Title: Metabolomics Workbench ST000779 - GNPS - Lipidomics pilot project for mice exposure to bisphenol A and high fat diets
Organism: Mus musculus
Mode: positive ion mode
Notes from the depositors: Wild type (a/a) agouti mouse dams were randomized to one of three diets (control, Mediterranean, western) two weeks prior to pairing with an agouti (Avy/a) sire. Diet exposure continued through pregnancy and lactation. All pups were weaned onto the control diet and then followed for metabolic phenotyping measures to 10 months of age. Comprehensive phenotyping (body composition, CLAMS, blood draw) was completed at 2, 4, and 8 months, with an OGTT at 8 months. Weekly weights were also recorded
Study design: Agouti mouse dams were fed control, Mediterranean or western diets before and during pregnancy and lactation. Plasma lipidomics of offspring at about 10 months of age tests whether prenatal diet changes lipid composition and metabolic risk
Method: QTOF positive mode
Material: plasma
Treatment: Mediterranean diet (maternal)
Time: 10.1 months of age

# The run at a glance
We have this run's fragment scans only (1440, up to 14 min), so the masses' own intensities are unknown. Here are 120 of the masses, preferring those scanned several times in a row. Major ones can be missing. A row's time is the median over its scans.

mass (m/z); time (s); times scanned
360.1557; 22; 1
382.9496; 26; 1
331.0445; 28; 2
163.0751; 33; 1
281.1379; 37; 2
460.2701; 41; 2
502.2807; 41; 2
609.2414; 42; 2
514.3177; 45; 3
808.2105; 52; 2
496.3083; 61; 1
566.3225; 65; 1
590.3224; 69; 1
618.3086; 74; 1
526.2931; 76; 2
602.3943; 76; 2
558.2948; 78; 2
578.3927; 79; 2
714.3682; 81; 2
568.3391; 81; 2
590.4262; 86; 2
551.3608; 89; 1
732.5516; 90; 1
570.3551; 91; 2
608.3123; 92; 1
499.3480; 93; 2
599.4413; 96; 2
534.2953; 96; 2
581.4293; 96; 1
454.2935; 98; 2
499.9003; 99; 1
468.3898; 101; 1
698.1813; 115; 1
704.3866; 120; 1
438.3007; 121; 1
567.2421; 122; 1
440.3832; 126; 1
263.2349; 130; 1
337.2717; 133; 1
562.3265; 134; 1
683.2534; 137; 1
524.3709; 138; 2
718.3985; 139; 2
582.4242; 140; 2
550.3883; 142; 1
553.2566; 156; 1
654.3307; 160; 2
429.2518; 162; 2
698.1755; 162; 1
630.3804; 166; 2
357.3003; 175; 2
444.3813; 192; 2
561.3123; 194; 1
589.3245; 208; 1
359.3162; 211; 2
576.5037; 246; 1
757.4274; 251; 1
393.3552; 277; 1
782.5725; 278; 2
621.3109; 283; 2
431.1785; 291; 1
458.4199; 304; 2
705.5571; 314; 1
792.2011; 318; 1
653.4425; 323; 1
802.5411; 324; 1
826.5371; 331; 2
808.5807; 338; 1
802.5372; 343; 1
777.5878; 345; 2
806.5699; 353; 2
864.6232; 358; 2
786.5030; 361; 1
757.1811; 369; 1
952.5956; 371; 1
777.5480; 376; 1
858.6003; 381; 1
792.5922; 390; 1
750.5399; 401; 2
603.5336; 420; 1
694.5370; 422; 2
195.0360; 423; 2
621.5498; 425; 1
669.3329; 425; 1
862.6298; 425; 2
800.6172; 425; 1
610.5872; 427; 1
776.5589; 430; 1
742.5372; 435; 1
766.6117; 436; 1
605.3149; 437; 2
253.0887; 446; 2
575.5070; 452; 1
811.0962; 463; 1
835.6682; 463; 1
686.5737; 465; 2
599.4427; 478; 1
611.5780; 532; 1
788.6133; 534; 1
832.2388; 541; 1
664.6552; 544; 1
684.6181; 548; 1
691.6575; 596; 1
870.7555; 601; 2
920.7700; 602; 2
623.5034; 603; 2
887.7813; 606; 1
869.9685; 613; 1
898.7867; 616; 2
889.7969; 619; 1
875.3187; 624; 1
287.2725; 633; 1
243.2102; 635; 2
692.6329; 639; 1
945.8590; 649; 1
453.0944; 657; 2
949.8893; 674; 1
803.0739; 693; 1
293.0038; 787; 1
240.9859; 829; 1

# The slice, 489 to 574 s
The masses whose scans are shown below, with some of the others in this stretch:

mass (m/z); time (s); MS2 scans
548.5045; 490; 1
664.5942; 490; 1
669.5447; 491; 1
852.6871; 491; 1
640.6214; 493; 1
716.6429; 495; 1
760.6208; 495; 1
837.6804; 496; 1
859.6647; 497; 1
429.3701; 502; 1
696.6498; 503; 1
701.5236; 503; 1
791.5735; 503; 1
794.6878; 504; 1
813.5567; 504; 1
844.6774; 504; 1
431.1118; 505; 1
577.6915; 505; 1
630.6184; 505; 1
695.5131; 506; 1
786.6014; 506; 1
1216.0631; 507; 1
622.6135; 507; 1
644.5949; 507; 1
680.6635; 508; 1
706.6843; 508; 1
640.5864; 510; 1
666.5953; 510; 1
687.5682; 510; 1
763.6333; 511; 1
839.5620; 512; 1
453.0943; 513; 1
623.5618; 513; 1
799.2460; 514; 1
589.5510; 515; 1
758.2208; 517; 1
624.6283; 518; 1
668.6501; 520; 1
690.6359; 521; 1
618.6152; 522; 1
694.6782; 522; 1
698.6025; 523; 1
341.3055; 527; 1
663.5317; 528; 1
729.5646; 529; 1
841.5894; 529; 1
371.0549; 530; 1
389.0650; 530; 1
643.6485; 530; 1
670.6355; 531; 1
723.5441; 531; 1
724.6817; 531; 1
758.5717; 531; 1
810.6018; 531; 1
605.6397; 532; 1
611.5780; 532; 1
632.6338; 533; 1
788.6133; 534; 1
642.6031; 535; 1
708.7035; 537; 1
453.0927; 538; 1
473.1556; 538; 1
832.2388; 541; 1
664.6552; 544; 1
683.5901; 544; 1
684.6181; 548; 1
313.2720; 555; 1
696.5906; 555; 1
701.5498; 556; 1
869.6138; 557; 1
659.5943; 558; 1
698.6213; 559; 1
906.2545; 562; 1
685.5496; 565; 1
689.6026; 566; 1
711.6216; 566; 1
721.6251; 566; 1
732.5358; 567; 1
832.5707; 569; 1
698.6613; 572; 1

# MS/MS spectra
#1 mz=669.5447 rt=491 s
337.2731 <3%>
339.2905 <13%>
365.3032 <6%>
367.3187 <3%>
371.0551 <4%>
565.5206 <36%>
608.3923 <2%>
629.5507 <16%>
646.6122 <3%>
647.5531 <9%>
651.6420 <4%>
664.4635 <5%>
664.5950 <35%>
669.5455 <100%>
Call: Best ion formula, uncertain: C41H74NaO5+.
Fragment ions: 669.5455 C41H74NaO5+ precursor | 367.3187 C21H44NaO3+ | 365.3032 C21H42NaO3+ | 339.2905 C21H39O3+

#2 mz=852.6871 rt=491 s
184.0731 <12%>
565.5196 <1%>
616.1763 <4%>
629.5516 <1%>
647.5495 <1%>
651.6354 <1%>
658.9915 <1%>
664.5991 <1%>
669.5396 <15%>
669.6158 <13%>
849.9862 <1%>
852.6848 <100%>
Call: [M+H]+ of PC O-42:4, C50H94NO7P (rule-based lipid annotation).
Fragment ions: 852.6848 C50H95NO7P+ precursor | 669.6158 C45H81O3+ | 664.5991 C38H83NO5P+ | 629.5516 C41H73O4+ | 565.5196 C36H69O4+ | 184.0731 C5H15NO4P+

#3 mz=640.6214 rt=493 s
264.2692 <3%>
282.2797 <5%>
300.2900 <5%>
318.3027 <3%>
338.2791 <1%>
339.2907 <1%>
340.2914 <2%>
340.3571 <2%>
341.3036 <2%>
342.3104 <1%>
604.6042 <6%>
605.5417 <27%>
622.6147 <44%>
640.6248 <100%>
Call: Tentatively the lipid Cer 40:0;O3 (C40H81NO4, [M+H]+).
Fragment ions: 640.6248 C40H82NO4+ precursor | 622.6147 C40H80NO3+ (loss of H2O) | 604.6042 C40H78NO2+ (loss of 2 H2O) | 341.3036 C21H41O3+ | 340.3571 C22H46NO+ | 318.3027 C18H40NO3+ | 300.2900 C18H38NO2+ | 282.2797 C18H36NO+ | 264.2692 C18H34N+

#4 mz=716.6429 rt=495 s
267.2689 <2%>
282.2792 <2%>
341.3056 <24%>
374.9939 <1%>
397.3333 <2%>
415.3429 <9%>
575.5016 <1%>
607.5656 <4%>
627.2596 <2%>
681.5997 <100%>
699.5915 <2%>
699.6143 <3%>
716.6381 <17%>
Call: Likely formula C42H82O7 ([M+NH4]+, ion C42H86NO7+).
Structure candidates for C42H82O7 [M+NH4]+, most likely first: CCCCCCCCCCCCCCCCCC(=O)OCC(O)COCC(O)COC(=O)CCCCCCCCCCCCCCCCC (12%) | CCCCCCCCCCCCCCCCCC(=O)OCC(COCC(O)CO)OC(=O)CCCCCCCCCCCCCCCCC (7%) | CCCCCCCCCCCCCCCCCC(=O)OC(CO)COCC(CO)OC(=O)CCCCCCCCCCCCCCCCC (6%) | CCCCCCCCCCCCCCCCCC(=O)OCC(O)COCC(CO)OC(=O)CCCCCCCCCCCCCCCCC (4%) | CCCCCCCCCCCCCCCCCC(=O)OCC(COC(=O)CCCCCCCCCCCCCCCCC)OCC(O)CO (in silico) (3%) | other (68%)
Fragment ions: 716.6381 C42H86NO7+ precursor | 681.5997 C42H81O6+ (loss of H2O + NH3) | 607.5656 C39H75O4+ | 415.3429 C24H47O5+ | 341.3056 C21H41O3+

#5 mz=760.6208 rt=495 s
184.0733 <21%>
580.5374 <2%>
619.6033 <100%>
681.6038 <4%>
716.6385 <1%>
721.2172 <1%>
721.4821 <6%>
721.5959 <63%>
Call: Composition C43H87NO7P+; not identified further.
Fragment ions: 619.6033 C41H79O3+ | 184.0733 C5H15NO4P+

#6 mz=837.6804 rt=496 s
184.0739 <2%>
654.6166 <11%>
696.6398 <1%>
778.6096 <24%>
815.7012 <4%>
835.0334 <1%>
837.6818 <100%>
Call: [M+Na]+ of SM 42:1;O2, C47H95N2O6P.
Fragment ions: 837.6818 C47H95N2NaO6P+ precursor | 778.6096 C44H86NNaO6P+ (loss of C3H9N)

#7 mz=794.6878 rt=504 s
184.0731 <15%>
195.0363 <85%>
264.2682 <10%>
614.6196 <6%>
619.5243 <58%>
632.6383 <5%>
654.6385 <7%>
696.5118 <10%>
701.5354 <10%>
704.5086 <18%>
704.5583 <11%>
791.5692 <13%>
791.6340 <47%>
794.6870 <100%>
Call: Best ion formula, uncertain: C48H92NO7+. A better scan would help confirm this.

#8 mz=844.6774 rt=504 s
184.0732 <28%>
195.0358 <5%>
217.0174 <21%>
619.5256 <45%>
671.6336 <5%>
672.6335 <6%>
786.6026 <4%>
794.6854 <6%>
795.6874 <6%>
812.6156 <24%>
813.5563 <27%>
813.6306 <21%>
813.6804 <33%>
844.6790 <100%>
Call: [M+H]+ of PC 40:1, C48H94NO8P (rule-based lipid annotation).
Fragment ions: 844.6790 C48H95NO8P+ precursor | 786.6026 C44H85NO8P+ (loss of C4H10) | 672.6335 C44H82NO3+ | 671.6336 C45H83O3+ | 184.0732 C5H15NO4P+

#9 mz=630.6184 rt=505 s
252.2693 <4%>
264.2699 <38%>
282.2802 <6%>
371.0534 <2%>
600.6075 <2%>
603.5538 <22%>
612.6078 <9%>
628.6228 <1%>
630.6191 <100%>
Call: Composition C42H80NO2+; not identified further.
Fragment ions: 630.6191 C42H80NO2+ precursor | 612.6078 C42H78NO+ (loss of H2O) | 600.6075 C41H78NO+ (loss of CH2O) | 282.2802 C18H36NO+ | 264.2699 C18H34N+ | 252.2693 C17H34N+

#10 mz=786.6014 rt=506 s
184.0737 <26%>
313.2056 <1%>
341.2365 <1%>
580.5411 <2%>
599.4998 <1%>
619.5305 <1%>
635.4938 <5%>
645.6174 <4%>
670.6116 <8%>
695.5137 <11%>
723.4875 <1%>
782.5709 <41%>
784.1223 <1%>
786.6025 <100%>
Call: Lipid: PC 36:2 (C44H84NO8P, [M+H]+). Only the total of carbons and double bonds is known.
Fragment ions: 786.6025 C44H85NO8P+ precursor | 645.6174 C43H81O3+ | 184.0737 C5H15NO4P+

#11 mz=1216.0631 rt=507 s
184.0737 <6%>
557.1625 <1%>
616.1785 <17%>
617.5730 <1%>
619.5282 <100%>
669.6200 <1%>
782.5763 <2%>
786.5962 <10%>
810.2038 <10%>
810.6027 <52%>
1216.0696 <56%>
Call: Best ion formula, uncertain: C74H144NaO10+. Another ion of the same compound would help confirm this. Some main peaks are unassigned, so the spectrum may be mixed.

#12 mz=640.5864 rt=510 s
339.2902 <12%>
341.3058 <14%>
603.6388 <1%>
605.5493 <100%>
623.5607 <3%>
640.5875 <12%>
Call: Likely formula C39H74O5 ([M+NH4]+, ion C39H78NO5+). Likely class: Glycerolipids.
Fragment ions: 640.5875 C39H78NO5+ precursor | 605.5493 C39H73O4+ (loss of H2O + NH3) | 341.3058 C21H41O3+ | 339.2902 C21H39O3+

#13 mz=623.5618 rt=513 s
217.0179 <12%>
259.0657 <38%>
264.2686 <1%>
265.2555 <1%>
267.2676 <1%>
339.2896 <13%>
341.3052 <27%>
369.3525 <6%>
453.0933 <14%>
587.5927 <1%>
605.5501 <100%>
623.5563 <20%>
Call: Elutes with scan 12, and the two masses fit one molecule, C39H74O5, as [M+NH4]+ there and [M+H]+ here. The ion is then C39H75O5+.
Fragment ions: 623.5563 C39H75O5+ precursor | 605.5501 C39H73O4+ (loss of H2O) | 341.3052 C21H41O3+ | 339.2896 C21H39O3+

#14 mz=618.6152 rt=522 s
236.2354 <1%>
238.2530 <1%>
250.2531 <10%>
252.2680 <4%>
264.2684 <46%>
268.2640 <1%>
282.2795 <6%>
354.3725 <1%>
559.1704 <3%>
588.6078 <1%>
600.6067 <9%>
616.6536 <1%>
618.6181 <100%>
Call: Composition C41H80NO2+; not identified further.
Fragment ions: 618.6181 C41H80NO2+ precursor | 600.6067 C41H78NO+ (loss of H2O) | 282.2795 C18H36NO+ | 264.2684 C18H34N+ | 252.2680 C17H34N+ | 250.2531 C17H32N+

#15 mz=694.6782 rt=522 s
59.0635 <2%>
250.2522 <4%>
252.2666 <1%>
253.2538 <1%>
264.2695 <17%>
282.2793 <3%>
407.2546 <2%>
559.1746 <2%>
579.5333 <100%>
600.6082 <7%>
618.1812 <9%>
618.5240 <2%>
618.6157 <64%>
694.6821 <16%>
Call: Likely inorganic or metal-containing ion. A better scan would help confirm this.

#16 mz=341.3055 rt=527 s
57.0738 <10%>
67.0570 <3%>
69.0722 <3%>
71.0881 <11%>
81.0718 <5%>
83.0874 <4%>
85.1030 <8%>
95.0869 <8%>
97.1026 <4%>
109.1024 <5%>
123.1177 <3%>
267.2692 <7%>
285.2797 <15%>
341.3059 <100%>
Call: Composition C21H41O3+; not identified further. A better scan would help confirm this.

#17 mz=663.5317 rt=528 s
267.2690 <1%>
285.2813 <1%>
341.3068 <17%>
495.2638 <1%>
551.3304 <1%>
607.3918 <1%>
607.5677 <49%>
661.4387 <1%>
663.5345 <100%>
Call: Likely inorganic or metal-containing ion. A better scan would help confirm this.

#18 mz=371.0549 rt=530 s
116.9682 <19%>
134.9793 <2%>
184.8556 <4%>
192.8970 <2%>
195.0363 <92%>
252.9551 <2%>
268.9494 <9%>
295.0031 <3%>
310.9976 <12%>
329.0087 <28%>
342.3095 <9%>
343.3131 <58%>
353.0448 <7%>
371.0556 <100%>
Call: Likely metal adduct ion.

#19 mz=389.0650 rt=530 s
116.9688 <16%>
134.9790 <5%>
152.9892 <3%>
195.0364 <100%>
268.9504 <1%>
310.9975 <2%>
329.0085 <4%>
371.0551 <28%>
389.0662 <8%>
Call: The ion at 195.0364 would be the monomer if this is a proton-bound dimer. Neutral losses: H2O to 371.0551. No confident formula. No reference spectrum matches.

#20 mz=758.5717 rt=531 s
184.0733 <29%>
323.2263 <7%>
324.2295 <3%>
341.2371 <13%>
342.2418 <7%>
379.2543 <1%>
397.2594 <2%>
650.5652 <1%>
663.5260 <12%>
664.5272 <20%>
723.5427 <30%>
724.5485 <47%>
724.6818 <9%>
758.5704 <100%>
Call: [M+H]+ of PC 34:2, C42H80NO8P (rule-based lipid annotation).
Fragment ions: 758.5704 C42H81NO8P+ precursor | 664.5272 C36H75NO7P+ (loss of C6H6O) | 341.2371 C22H31NO2+• | 323.2263 C22H29NO+• | 184.0733 C5H15NO4P+

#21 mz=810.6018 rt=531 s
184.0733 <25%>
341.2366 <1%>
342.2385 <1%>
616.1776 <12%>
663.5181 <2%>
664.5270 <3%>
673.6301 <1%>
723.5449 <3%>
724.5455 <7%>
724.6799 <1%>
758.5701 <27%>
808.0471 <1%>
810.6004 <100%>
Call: Level 3: PC 38:4 | C46H84NO8P | [M+H]+.
Fragment ions: 810.6004 C46H85NO8P+ precursor | 758.5701 C42H81NO8P+ (loss of C4H4) | 724.5455 C45H75NO4P+ | 184.0733 C5H15NO4P+

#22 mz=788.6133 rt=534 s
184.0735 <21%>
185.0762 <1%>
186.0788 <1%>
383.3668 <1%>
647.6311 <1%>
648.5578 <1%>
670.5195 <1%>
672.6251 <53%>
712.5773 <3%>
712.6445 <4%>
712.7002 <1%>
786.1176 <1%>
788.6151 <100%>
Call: Best ion formula, uncertain: C44H87NO8P+.

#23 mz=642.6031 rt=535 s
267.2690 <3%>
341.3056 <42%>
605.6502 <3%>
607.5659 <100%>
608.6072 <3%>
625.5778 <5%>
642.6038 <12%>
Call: The fragments point to diacylglycerol: DG 18:0_18:0, C39H76O5, [M+NH4]+.
Fragment ions: 642.6038 C39H80NO5+ precursor | 625.5778 C39H77O5+ (loss of NH3) | 607.5659 C39H75O4+ (loss of H2O + NH3) | 341.3056 C21H41O3+

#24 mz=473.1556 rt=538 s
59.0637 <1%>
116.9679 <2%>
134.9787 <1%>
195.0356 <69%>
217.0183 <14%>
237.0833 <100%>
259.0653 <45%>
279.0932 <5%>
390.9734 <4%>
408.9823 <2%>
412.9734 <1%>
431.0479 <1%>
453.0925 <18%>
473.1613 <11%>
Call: The ion at 237.0833 would be the monomer if this is a proton-bound dimer. Candidate ion formulas, none certain: C21H30O10P+, score 0.21. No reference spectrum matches.

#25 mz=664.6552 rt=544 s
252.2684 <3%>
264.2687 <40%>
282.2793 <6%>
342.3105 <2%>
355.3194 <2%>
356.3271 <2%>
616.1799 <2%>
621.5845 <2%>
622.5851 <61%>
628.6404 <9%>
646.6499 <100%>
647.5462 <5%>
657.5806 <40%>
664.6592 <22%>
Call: Tentatively the lipid Cer 43:1;O2 (C43H85NO3, [M+H]+).
Fragment ions: 664.6592 C43H86NO3+ precursor | 646.6499 C43H84NO2+ (loss of H2O) | 628.6404 C43H82NO+ (loss of 2 H2O) | 282.2793 C18H36NO+ | 264.2687 C18H34N+

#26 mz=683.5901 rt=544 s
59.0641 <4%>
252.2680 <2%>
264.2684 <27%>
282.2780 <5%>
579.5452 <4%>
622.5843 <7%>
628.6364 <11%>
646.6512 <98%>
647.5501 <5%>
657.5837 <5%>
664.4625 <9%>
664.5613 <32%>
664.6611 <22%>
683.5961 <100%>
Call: Likely inorganic or metal-containing ion.

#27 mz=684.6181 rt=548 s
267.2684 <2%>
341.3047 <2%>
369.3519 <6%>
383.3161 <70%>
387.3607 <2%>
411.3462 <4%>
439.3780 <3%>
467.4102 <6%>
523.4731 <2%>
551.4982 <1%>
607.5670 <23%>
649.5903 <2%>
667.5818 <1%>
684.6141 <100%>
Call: Best ion formula, uncertain: C41H82NO6+.
Fragment ions: 684.6141 C41H82NO6+ precursor | 607.5670 C39H75O4+ (loss of C2H7NO2) | 467.4102 C29H55O4+ | 439.3780 C27H51O4+ | 411.3462 C25H47O4+ | 383.3161 C23H43O4+ | 369.3519 C27H45+

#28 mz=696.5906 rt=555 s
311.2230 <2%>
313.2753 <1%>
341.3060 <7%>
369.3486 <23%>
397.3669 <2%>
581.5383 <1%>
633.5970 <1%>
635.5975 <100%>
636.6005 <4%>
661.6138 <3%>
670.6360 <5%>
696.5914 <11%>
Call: Best ion formula, uncertain: C45H78NO4+. A better scan would help confirm this.
Fragment ions: 696.5914 C45H78NO4+ precursor | 635.5975 C44H77NO+• | 341.3060 C21H41O3+

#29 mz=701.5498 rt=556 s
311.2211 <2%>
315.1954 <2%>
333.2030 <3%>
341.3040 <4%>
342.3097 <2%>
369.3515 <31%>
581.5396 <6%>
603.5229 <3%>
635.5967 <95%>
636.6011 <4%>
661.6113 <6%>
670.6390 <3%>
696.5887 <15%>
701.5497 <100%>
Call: Best ion formula, uncertain: C45H74NaO4+. Another ion of the same compound would help confirm this.

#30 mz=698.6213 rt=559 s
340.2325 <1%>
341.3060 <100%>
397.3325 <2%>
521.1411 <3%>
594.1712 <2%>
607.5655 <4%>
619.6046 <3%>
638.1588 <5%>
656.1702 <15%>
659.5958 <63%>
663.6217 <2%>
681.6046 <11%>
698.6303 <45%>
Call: Candidate ion formulas, none certain: C42H85NO4P+, score 0.18. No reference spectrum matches.

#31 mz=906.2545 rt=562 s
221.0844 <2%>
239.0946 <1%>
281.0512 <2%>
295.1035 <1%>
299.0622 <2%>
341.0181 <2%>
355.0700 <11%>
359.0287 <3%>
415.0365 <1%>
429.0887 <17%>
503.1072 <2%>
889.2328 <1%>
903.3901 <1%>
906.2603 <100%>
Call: Likely siloxane background ion.

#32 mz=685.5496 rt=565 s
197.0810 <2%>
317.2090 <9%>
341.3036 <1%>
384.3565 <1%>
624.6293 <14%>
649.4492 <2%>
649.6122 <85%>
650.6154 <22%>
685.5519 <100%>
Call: Likely inorganic or metal-containing ion.

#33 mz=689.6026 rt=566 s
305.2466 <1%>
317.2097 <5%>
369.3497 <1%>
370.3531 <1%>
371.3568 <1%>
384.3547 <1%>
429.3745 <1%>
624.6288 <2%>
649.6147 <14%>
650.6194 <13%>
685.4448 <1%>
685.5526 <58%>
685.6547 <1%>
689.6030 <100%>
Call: Likely inorganic or metal-containing ion.

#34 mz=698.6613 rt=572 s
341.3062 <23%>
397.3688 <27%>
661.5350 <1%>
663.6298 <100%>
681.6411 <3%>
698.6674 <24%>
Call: Best ion formula, uncertain: C43H88NO5+.
Fragment ions: 698.6674 C43H88NO5+ precursor | 663.6298 C43H83O4+ (loss of H2O + NH3) | 397.3688 C25H49O3+ | 341.3062 C21H41O3+

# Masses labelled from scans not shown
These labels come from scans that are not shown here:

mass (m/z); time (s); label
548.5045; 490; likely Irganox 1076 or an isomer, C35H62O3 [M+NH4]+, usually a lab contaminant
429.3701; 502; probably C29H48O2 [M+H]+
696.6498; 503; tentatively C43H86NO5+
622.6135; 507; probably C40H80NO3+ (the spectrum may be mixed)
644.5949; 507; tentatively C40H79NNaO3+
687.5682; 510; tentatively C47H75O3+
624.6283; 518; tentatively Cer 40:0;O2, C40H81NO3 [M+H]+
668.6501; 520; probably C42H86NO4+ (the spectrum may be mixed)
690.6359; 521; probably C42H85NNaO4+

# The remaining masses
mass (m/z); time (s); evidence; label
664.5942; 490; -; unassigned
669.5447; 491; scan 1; tentatively C41H74NaO5+
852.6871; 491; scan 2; PC O-42:4, C50H94NO7P [M+H]+
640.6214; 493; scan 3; tentatively Cer 40:0;O3, C40H81NO4 [M+H]+
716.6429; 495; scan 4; probably C42H82O7 [M+NH4]+
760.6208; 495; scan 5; C43H87NO7P+
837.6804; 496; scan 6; SM 42:1;O2, C47H95N2O6P [M+Na]+
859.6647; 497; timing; probably [M+2Na-H]+ of the molecule that gives 837.6804 (SM 42:1;O2)
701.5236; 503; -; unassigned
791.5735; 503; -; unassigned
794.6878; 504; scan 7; tentatively C48H92NO7+
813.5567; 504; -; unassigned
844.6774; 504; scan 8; PC 40:1, C48H94NO8P [M+H]+
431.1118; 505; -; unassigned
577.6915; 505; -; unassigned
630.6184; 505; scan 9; C42H80NO2+
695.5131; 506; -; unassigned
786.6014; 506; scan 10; PC 36:2, C44H84NO8P [M+H]+
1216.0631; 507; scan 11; tentatively C74H144NaO10+ (the spectrum may be mixed)
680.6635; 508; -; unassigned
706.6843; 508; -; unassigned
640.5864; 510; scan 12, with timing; probably [M+NH4]+ of the molecule that gives 623.5618 (C39H74O5)
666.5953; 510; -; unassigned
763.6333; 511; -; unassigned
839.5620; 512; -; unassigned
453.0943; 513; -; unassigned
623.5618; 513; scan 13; probably C39H74O5 [M+H]+
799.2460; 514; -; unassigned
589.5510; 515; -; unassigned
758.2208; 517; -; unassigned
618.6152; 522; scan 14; C41H80NO2+
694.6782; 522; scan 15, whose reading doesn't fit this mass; unassigned
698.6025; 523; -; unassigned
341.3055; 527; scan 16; probably C21H41O3+
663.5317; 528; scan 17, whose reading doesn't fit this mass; unassigned
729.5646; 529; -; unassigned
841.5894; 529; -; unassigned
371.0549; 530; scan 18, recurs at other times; probably a metal adduct ion (perhaps background, or a peak's tail)
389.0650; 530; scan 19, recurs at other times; unassigned (perhaps background, or a peak's tail)
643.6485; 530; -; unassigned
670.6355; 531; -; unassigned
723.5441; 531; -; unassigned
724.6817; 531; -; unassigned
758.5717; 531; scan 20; PC 34:2, C42H80NO8P [M+H]+
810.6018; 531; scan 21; PC 38:4, C46H84NO8P [M+H]+
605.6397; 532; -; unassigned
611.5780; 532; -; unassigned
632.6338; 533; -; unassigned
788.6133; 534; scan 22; tentatively C44H87NO8P+
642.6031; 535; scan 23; DG 18:0_18:0, C39H76O5 [M+NH4]+
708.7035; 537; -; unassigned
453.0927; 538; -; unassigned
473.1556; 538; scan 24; unassigned
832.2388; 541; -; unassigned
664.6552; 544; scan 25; tentatively Cer 43:1;O2, C43H85NO3 [M+H]+
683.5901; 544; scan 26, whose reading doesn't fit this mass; unassigned
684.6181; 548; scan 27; tentatively C41H82NO6+
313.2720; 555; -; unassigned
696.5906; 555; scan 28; tentatively C45H78NO4+
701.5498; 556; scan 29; tentatively C45H74NaO4+
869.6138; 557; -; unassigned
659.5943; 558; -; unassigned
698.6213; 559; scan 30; unassigned
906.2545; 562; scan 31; probably a siloxane background ion
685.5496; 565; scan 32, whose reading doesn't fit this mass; unassigned
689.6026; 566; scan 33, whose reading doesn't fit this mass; unassigned
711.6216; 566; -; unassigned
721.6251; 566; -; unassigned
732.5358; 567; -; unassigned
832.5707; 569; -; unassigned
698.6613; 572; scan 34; tentatively C43H88NO5+

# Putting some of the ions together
- At 496 s, 2 masses probably come from one molecule, SM 42:1;O2 (C47H95N2O6P): 837.6804 [M+Na]+ and 859.6647 [M+2Na-H]+.
- At 513 s, 2 masses probably come from one molecule, C39H74O5: 623.5618 [M+H]+ and 640.5864 [M+NH4]+.